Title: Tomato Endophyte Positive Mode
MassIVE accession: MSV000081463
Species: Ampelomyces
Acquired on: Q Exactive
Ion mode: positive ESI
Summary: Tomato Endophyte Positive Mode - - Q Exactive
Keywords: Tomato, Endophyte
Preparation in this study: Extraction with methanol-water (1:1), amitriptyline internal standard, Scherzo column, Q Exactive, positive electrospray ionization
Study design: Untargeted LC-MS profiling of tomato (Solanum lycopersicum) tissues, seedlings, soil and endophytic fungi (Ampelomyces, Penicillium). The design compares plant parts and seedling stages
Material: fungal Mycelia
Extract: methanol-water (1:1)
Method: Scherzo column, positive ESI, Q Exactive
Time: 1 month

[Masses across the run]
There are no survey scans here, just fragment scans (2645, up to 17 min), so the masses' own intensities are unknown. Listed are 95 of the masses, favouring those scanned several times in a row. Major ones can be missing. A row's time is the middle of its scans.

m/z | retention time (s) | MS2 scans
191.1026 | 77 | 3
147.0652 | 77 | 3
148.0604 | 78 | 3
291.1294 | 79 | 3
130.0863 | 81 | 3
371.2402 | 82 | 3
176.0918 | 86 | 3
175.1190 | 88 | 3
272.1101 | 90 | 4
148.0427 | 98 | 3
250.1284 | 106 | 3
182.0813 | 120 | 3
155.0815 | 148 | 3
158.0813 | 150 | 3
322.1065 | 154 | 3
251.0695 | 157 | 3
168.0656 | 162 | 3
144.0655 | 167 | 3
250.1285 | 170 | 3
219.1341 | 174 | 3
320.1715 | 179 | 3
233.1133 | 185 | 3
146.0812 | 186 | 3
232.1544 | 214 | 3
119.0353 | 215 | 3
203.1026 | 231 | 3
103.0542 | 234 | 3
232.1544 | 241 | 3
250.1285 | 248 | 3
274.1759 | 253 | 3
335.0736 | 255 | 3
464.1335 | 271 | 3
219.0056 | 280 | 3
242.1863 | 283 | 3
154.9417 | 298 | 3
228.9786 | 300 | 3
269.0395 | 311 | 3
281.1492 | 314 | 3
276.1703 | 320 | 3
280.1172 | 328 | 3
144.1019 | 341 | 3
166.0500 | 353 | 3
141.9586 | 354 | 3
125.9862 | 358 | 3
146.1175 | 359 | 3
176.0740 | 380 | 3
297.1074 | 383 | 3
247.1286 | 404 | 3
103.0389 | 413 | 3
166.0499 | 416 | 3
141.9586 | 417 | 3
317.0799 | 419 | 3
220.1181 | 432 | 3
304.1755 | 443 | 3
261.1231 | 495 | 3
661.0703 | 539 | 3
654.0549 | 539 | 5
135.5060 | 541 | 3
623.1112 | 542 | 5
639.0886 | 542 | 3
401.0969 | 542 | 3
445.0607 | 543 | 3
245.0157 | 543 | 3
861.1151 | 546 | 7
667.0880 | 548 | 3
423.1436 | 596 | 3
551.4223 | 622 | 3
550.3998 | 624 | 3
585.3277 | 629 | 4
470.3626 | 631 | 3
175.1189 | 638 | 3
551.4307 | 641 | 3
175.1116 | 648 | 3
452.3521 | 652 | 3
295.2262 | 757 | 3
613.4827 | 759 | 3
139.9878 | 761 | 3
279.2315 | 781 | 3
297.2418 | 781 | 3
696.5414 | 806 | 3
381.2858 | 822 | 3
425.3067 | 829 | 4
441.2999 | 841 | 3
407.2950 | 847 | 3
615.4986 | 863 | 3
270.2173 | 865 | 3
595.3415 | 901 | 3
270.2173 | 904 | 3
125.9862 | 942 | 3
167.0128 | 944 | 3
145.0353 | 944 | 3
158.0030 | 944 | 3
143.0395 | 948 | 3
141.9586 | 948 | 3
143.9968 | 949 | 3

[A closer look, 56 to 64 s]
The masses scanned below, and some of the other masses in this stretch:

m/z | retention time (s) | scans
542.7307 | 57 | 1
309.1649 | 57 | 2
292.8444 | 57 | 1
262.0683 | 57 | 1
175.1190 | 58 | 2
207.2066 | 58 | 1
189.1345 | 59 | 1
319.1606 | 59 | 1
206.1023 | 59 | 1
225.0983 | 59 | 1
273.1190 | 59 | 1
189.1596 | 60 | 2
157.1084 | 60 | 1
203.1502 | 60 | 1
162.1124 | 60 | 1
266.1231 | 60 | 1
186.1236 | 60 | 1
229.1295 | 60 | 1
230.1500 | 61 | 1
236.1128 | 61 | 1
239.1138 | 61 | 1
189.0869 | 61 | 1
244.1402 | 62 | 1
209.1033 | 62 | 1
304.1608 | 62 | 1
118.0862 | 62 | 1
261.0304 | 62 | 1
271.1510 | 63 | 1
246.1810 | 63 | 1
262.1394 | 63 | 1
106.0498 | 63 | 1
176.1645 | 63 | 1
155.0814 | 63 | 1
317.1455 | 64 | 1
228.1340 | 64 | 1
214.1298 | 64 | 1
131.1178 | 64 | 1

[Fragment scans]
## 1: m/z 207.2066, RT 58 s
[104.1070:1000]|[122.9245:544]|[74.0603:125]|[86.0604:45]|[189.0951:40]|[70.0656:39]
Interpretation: Ion formula probably C10H27N2O2+. Confidence 0.77.
Peaks: m/z 104.1070 C5H14NO+; m/z 86.0604 C4H8NO+; m/z 74.0603 C3H8NO+

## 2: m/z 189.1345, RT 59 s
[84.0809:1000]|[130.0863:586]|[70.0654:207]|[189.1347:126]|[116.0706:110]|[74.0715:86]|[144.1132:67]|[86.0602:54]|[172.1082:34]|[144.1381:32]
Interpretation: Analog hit: Arginine | N=C(N)NCCCC(N)C(=O)O | [M+H]+ | delta +14.0157 | +CH2. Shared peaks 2, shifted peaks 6. So [M+H]+ of C7H16N4O2. Reads as one more CH2 (methylated form or homolog). The scaffold is a hypothesis.
Peaks: m/z 189.1347 C7H17N4O2+ (precursor); m/z 172.1082 C7H14N3O2+; m/z 144.1132 C6H14N3O+; m/z 130.0863 C6H12NO2+; m/z 116.0706 C5H10NO2+; m/z 84.0809 C5H10N+; m/z 70.0654 C4H8N+

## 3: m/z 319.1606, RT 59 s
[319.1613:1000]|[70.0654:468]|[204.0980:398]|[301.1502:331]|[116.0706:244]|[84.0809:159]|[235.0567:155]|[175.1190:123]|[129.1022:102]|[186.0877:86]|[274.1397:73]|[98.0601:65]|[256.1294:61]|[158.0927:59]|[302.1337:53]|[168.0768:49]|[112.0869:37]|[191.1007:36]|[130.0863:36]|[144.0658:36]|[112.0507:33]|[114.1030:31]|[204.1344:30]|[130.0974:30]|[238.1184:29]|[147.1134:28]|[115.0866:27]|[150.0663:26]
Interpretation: Ion C12H23N4O6+, likely [M+H]+ of C12H22N4O6; structure open. Confidence 0.85. Likely class: Carboxylic acids and derivatives.
Chance of each structure for C12H22N4O6 [M+H]+: Imidazolone A, NC(CCCN=C1NC(=O)C(CC(O)C(O)CO)N1)C(=O)O, p=0.32; NC1=NC(CC(O)C(O)CO)C(=O)N1CCCC(N)C(=O)O, p=0.09; N=C1NC(=O)C(CC(O)C(O)CO)N1CCCC(N)C(=O)O, p=0.07; CC1(O)NC(=NCCCC(N)C(=O)O)NC(C)(C(=O)O)C1O, p=0.04; not listed, p=0.48
Peaks: m/z 319.1613 C12H23N4O6+ (precursor); m/z 302.1337 C12H20N3O6+; m/z 301.1502 C12H21N4O5+; m/z 274.1397 C11H20N3O5+; m/z 256.1294 C11H18N3O4+; m/z 238.1184 C11H16N3O3+; m/z 204.1344 C8H18N3O3+; m/z 204.0980 C7H14N3O4+; m/z 186.0877 C7H12N3O3+; m/z 175.1190 C6H15N4O2+; m/z 168.0768 C7H10N3O2+; m/z 158.0927 C6H12N3O2+; m/z 150.0663 C7H8N3O+; m/z 147.1134 C6H15N2O2+; m/z 144.0658 C6H10NO3+; m/z 130.0974 C5H12N3O+; m/z 130.0863 C6H12NO2+; m/z 129.1022 C6H13N2O+; m/z 116.0706 C5H10NO2+; m/z 115.0866 C5H11N2O+; m/z 114.1030 C5H12N3+; m/z 112.0869 C5H10N3+; m/z 112.0507 C4H6N3O+; m/z 98.0601 C5H8NO+; m/z 84.0809 C5H10N+; m/z 70.0654 C4H8N+

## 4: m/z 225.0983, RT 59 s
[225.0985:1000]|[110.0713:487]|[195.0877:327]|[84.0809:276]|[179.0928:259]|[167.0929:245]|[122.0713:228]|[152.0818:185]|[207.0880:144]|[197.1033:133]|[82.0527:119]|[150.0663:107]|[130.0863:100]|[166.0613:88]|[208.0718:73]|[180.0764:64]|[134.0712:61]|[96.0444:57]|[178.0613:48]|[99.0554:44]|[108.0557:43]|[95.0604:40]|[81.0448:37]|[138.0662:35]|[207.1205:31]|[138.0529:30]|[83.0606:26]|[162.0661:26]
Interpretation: Composition C9H13N4O3+; not identified further. Confidence 0.99.
Peaks: m/z 225.0985 C9H13N4O3+ (precursor); m/z 208.0718 C9H10N3O3+; m/z 207.0880 C9H11N4O2+; m/z 197.1033 C8H13N4O2+; m/z 195.0877 C8H11N4O2+; m/z 180.0764 C8H10N3O2+; m/z 179.0928 C8H11N4O+; m/z 178.0613 C8H8N3O2+; m/z 167.0929 C7H11N4O+; m/z 166.0613 C7H8N3O2+; m/z 162.0661 C8H8N3O+; m/z 152.0818 C7H10N3O+; m/z 150.0663 C7H8N3O+; m/z 138.0662 C6H8N3O+; m/z 134.0712 C7H8N3+; m/z 130.0863 C6H12NO2+; m/z 122.0713 C6H8N3+; m/z 110.0713 C5H8N3+; m/z 108.0557 C5H6N3+; m/z 99.0554 C4H7N2O+; m/z 96.0444 C5H6NO+; m/z 95.0604 C5H7N2+; m/z 84.0809 C5H10N+; m/z 83.0606 C4H7N2+; m/z 81.0448 C4H5N2+

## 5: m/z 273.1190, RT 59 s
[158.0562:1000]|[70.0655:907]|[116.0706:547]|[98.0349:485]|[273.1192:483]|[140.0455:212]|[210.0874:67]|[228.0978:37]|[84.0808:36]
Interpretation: Ion C10H17N4O5+, likely [M+H]+ of C10H16N4O5; structure open. Confidence 0.96. Likely class: Carboxylic acids and derivatives.
Chance of each structure for C10H16N4O5 [M+H]+: NC(CCCN=C1NC(=O)C(CC(=O)O)N1)C(=O)O (in silico), p=0.21; not listed, p=0.79
Peaks: m/z 273.1192 C10H17N4O5+ (precursor); m/z 210.0874 C9H12N3O3+; m/z 158.0562 C5H8N3O3+; m/z 140.0455 C5H6N3O2+; m/z 116.0706 C5H10NO2+; m/z 98.0349 C3H4N3O+; m/z 70.0655 C4H8N+

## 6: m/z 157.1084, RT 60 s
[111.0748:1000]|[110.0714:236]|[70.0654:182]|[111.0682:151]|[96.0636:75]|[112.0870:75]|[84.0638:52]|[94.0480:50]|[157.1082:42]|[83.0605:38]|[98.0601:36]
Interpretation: Composition C6H13N4O+; not identified further. Another ion of the same compound would help confirm this. Some main peaks are unassigned, so the spectrum may be mixed.

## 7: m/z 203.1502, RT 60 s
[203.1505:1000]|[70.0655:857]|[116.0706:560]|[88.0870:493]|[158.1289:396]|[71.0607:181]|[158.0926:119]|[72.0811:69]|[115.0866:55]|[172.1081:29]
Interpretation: Tentatively Symmetric dimethylarginine, CN=C(NC)NCCCC(N)C(=O)O (C8H18N4O2, [M+H]+). Confidence 0.53. Likely class: Carboxylic acids and derivatives.
Chance of each structure for C8H18N4O2 [M+H]+: Symmetric dimethylarginine, CN=C(NC)NCCCC(N)C(=O)O, p=0.53; N,N-dimethylarginine, [H]N=C(NCCCC(N)C(=O)O)N(C)C, p=0.12; not listed, p=0.35
Peaks: m/z 203.1505 C8H19N4O2+ (precursor); m/z 158.1289 C7H16N3O+; m/z 158.0926 C6H12N3O2+; m/z 116.0706 C5H10NO2+; m/z 115.0866 C5H11N2O+; m/z 88.0870 C3H10N3+; m/z 72.0811 C4H10N+; m/z 71.0607 C3H7N2+; m/z 70.0655 C4H8N+

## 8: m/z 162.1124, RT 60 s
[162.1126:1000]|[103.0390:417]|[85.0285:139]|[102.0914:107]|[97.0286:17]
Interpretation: Composition C7H16NO3+; not identified further. Confidence 1.00.
Peaks: m/z 162.1126 C7H16NO3+ (precursor); m/z 103.0390 C4H7O3+; m/z 102.0914 C5H12NO+; m/z 85.0285 C4H5O2+

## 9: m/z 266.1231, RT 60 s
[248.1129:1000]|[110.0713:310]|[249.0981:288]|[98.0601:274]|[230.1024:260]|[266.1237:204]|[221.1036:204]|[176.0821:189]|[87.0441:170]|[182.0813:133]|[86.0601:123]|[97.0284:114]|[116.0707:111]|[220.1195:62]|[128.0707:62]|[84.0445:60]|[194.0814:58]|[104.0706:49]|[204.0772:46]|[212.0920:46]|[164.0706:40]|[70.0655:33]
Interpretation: Ion C9H17N5NaO3+, likely [M+Na]+ of C9H17N5O3; structure open. Another ion of the same compound would help confirm this. Confidence 0.74.
Peaks: m/z 266.1237 C9H17N5NaO3+ (precursor); m/z 248.1129 C9H15N5NaO2+; m/z 176.0821 C9H10N3O+; m/z 128.0707 C6H10NO2+; m/z 116.0707 C5H10NO2+; m/z 110.0713 C5H8N3+; m/z 104.0706 C4H10NO2+; m/z 98.0601 C5H8NO+; m/z 97.0284 C5H5O2+; m/z 87.0441 C4H7O2+; m/z 86.0601 C4H8NO+; m/z 84.0445 C4H6NO+

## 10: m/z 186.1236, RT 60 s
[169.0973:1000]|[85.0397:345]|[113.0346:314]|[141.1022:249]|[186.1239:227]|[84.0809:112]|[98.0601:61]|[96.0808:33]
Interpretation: Composition C8H16N3O2+; not identified further. Confidence 0.99. Likely class: Carboxylic acids and derivatives.
Chance of each structure for C8H15N3O2 [M+H]+: NCCCCC1NC(=O)CNC1=O, p=0.34; not listed, p=0.66
Peaks: m/z 186.1239 C8H16N3O2+ (precursor); m/z 169.0973 C8H13N2O2+; m/z 141.1022 C7H13N2O+; m/z 113.0346 C4H5N2O2+; m/z 98.0601 C5H8NO+; m/z 85.0397 C3H5N2O+; m/z 84.0809 C5H10N+

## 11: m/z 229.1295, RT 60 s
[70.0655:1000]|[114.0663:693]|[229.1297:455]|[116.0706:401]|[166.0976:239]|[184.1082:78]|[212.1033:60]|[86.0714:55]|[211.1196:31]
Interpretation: Putatively N(delta)-(5-Methyl-4-oxo-2-imidazolin-2-yl)ornithine (C9H16N4O3, [M+H]+): C(CNC1=NC(C)C(=O)N1)CC(N)C(=O)O Could also be Cc1[nH]c(NCCCC(N)C(=O)O)nc1O. Belongs to Carboxylic acids and derivatives.
Peaks: m/z 229.1297 C9H17N4O3+ (precursor); m/z 212.1033 C9H14N3O3+; m/z 211.1196 C9H15N4O2+; m/z 184.1082 C8H14N3O2+; m/z 166.0976 C8H12N3O+; m/z 116.0706 C5H10NO2+; m/z 114.0663 C4H8N3O+; m/z 86.0714 C3H8N3+; m/z 70.0655 C4H8N+

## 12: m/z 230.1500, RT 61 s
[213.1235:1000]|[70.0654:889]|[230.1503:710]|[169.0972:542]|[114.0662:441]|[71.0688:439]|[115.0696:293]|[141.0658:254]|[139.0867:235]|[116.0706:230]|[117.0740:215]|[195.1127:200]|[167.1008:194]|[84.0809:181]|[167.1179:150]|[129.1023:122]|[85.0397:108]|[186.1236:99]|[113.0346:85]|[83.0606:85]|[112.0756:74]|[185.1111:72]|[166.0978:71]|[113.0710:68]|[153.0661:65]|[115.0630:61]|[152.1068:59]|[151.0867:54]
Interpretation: Ion C10H20N3O3+, likely [M+H]+ of C10H19N3O3; structure open. Confidence 0.79.
Chance of each structure for C10H19N3O3 [M+H]+: CC(O)C1NC(=O)C(CCCCN)NC1=O (in silico), p=0.13; not listed, p=0.87
Peaks: m/z 230.1503 C10H20N3O3+ (precursor); m/z 213.1235 C10H17N2O3+; m/z 195.1127 C10H15N2O2+; m/z 186.1236 C8H16N3O2+; m/z 169.0972 C8H13N2O2+; m/z 167.1179 C9H15N2O+; m/z 166.0978 C8H12N3O+; m/z 153.0661 C7H9N2O2+; m/z 152.1068 C9H14NO+; m/z 151.0867 C8H11N2O+; m/z 141.0658 C6H9N2O2+; m/z 139.0867 C7H11N2O+; m/z 129.1023 C6H13N2O+; m/z 116.0706 C5H10NO2+; m/z 114.0662 C4H8N3O+; m/z 113.0710 C5H9N2O+; m/z 113.0346 C4H5N2O2+; m/z 112.0756 C6H10NO+; m/z 85.0397 C3H5N2O+; m/z 84.0809 C5H10N+; m/z 83.0606 C4H7N2+; m/z 70.0654 C4H8N+

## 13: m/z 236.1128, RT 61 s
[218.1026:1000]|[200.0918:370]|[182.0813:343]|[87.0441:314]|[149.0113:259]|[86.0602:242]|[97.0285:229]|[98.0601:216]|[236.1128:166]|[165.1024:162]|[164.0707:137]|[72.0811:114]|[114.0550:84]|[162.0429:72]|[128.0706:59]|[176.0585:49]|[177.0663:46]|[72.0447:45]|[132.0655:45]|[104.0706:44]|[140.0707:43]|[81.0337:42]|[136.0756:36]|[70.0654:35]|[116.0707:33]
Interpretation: Ion C9H18NO6+, likely [M+H]+ of C9H17NO6; structure open. Confidence 0.96. Likely class: Carboxylic acids and derivatives.
Peaks: m/z 236.1128 C9H18NO6+ (precursor); m/z 218.1026 C9H16NO5+; m/z 200.0918 C9H14NO4+; m/z 182.0813 C9H12NO3+; m/z 164.0707 C9H10NO2+; m/z 140.0707 C7H10NO2+; m/z 132.0655 C5H10NO3+; m/z 128.0706 C6H10NO2+; m/z 114.0550 C5H8NO2+; m/z 104.0706 C4H10NO2+; m/z 98.0601 C5H8NO+; m/z 97.0285 C5H5O2+; m/z 87.0441 C4H7O2+; m/z 86.0602 C4H8NO+; m/z 81.0337 C5H5O+; m/z 72.0811 C4H10N+; m/z 72.0447 C3H6NO+

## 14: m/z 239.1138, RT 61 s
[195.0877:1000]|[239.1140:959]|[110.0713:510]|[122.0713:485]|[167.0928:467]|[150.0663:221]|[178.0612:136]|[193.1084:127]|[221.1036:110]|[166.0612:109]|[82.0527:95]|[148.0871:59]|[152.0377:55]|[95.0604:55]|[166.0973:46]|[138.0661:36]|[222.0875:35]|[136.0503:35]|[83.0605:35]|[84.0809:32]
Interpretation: Ion C10H15N4O3+, likely [M+H]+ of C10H14N4O3; structure open. Confidence 0.85. Likely class: Carboxylic acids and derivatives.
Chance of each structure: CC(O)C1NC(=O)C(Cc2cnc[nH]2)NC1=O as [M+H]+ (in silico), p=0.13; Thr-His, CC(O)C(N)C(=O)NC(Cc1cnc[nH]1)C(=O)O as [M+H-H2O]+, p=0.10; not listed, p=0.77
Peaks: m/z 239.1140 C10H15N4O3+ (precursor); m/z 221.1036 C10H13N4O2+; m/z 195.0877 C8H11N4O2+; m/z 193.1084 C9H13N4O+; m/z 178.0612 C8H8N3O2+; m/z 167.0928 C7H11N4O+; m/z 166.0973 C8H12N3O+; m/z 166.0612 C7H8N3O2+; m/z 150.0663 C7H8N3O+; m/z 148.0871 C8H10N3+; m/z 122.0713 C6H8N3+; m/z 110.0713 C5H8N3+; m/z 95.0604 C5H7N2+

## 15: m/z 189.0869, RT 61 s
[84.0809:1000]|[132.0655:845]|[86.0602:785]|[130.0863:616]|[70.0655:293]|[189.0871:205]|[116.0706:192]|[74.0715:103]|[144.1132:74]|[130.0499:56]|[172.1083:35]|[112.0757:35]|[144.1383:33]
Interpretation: Composition C7H13N2O4+; not identified further. Confidence 1.00. Likely class: Carboxylic acids and derivatives.
Peaks: m/z 189.0871 C7H13N2O4+ (precursor); m/z 132.0655 C5H10NO3+; m/z 130.0863 C6H12NO2+; m/z 130.0499 C5H8NO3+; m/z 116.0706 C5H10NO2+; m/z 86.0602 C4H8NO+; m/z 84.0809 C5H10N+; m/z 70.0655 C4H8N+

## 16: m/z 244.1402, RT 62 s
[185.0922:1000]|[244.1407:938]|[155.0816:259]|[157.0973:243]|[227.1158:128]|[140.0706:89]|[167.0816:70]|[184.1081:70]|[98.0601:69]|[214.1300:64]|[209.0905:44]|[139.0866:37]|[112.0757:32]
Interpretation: Ion C9H18N5O3+, likely [M+H]+ of C9H17N5O3; structure open. Confidence 0.98. Likely class: Carboxylic acids and derivatives.
Peaks: m/z 244.1407 C9H18N5O3+ (precursor); m/z 214.1300 C8H16N5O2+; m/z 185.0922 C8H13N2O3+; m/z 184.1081 C8H14N3O2+; m/z 167.0816 C8H11N2O2+; m/z 157.0973 C7H13N2O2+; m/z 155.0816 C7H11N2O2+; m/z 140.0706 C7H10NO2+; m/z 98.0601 C5H8NO+

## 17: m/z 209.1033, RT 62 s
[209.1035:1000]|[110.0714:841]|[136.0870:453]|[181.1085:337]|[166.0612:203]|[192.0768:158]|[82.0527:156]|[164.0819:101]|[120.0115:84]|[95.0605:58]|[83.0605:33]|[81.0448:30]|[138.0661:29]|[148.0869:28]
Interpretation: Composition C9H13N4O2+; not identified further. Confidence 1.00. Likely class: Carboxylic acids and derivatives.
Peaks: m/z 209.1035 C9H13N4O2+ (precursor); m/z 192.0768 C9H10N3O2+; m/z 181.1085 C8H13N4O+; m/z 166.0612 C7H8N3O2+; m/z 164.0819 C8H10N3O+; m/z 136.0870 C7H10N3+; m/z 110.0714 C5H8N3+; m/z 95.0605 C5H7N2+

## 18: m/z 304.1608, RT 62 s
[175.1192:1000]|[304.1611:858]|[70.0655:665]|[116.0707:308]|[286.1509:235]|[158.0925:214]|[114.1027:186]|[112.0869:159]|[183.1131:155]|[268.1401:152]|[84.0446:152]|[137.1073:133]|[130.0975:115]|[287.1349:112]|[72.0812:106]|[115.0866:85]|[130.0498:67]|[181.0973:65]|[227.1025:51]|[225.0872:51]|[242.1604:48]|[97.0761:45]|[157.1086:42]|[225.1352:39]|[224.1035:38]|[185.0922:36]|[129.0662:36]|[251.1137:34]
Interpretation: Ion C11H22N5O5+, likely [M+H]+ of C11H21N5O5; structure open. Confidence 0.99. Likely class: Carboxylic acids and derivatives.
Chance of each structure for C11H21N5O5 [M+H]+: gamma-Glutamylarginine, N=C(N)NCCCC(NC(=O)CCC(N)C(=O)O)C(=O)O, p=0.45; not listed, p=0.55
Peaks: m/z 304.1611 C11H22N5O5+ (precursor); m/z 287.1349 C11H19N4O5+; m/z 286.1509 C11H20N5O4+; m/z 268.1401 C11H18N5O3+; m/z 242.1604 C10H20N5O2+; m/z 227.1025 C10H15N2O4+; m/z 225.0872 C10H13N2O4+; m/z 183.1131 C9H15N2O2+; m/z 181.0973 C9H13N2O2+; m/z 175.1192 C6H15N4O2+; m/z 158.0925 C6H12N3O2+; m/z 157.1086 C6H13N4O+; m/z 137.1073 C8H13N2+; m/z 130.0975 C5H12N3O+; m/z 130.0498 C5H8NO3+; m/z 116.0707 C5H10NO2+; m/z 115.0866 C5H11N2O+; m/z 114.1027 C5H12N3+; m/z 112.0869 C5H10N3+; m/z 97.0761 C5H9N2+; m/z 84.0446 C4H6NO+; m/z 72.0812 C4H10N+; m/z 70.0655 C4H8N+

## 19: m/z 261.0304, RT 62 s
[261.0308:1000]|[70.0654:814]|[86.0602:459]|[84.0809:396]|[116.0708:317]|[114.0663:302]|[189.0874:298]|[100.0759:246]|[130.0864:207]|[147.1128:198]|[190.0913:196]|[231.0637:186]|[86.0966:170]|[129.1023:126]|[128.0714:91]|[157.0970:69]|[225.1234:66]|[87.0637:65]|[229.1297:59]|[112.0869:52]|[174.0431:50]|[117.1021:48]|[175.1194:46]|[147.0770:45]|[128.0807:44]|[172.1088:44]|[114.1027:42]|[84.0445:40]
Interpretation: Tentatively Cystathionine, NC(CCSCC(N)C(=O)O)C(=O)O (C7H14N2O4S, [M+K]+). Another ion of the same compound would help confirm this. Confidence 0.56.
Peaks: m/z 261.0308 C7H14KN2O4S+ (precursor); m/z 189.0874 C7H13N2O4+; m/z 157.0970 C7H13N2O2+; m/z 147.0770 C5H11N2O3+; m/z 130.0864 C6H12NO2+; m/z 129.1023 C6H13N2O+; m/z 128.0714 C6H10NO2+; m/z 117.1021 C5H13N2O+; m/z 116.0708 C5H10NO2+; m/z 100.0759 C5H10NO+; m/z 86.0966 C5H12N+; m/z 86.0602 C4H8NO+; m/z 84.0809 C5H10N+; m/z 84.0445 C4H6NO+; m/z 70.0654 C4H8N+

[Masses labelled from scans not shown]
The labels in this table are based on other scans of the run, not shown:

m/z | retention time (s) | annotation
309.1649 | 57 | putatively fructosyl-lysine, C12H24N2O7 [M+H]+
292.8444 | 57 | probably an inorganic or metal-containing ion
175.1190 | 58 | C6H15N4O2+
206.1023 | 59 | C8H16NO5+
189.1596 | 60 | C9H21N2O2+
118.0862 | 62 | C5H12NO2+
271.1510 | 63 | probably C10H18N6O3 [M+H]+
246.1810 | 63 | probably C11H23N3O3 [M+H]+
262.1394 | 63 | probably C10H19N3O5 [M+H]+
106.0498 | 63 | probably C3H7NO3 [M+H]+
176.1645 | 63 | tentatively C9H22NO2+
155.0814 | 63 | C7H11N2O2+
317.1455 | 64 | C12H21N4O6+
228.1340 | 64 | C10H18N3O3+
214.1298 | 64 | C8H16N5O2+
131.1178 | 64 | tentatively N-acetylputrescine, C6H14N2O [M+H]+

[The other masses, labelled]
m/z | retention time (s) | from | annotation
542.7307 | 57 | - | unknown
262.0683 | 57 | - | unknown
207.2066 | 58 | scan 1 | tentatively C10H27N2O2+
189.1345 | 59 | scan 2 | probably C7H16N4O2 [M+H]+
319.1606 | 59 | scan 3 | probably C12H22N4O6 [M+H]+
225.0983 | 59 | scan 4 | C9H13N4O3+
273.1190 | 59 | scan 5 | probably C10H16N4O5 [M+H]+
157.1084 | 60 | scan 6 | probably C6H13N4O+ (the spectrum may be mixed)
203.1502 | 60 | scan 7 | tentatively Symmetric dimethylarginine, C8H18N4O2 [M+H]+
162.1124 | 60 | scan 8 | C7H16NO3+
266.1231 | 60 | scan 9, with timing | probably [M+Na]+ of the molecule that gives 244.1402 (C9H17N5O3)
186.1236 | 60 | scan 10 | C8H16N3O2+
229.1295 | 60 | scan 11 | putatively N(delta)-(5-Methyl-4-oxo-2-imidazolin-2-yl)ornithine or an isomer, C9H16N4O3 [M+H]+
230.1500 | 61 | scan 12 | probably C10H19N3O3 [M+H]+
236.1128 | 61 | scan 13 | probably C9H17NO6 [M+H]+
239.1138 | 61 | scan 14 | probably C10H14N4O3 [M+H]+
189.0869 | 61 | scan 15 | C7H13N2O4+
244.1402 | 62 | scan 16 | probably C9H17N5O3 [M+H]+
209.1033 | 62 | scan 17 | C9H13N4O2+
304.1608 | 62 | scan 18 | probably C11H21N5O5 [M+H]+
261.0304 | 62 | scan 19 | tentatively Cystathionine, C7H14N2O4S [M+K]+

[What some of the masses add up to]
- At 62 s, 2 masses probably come from one molecule, C9H17N5O3: 244.1402 [M+H]+ and 266.1231 [M+Na]+.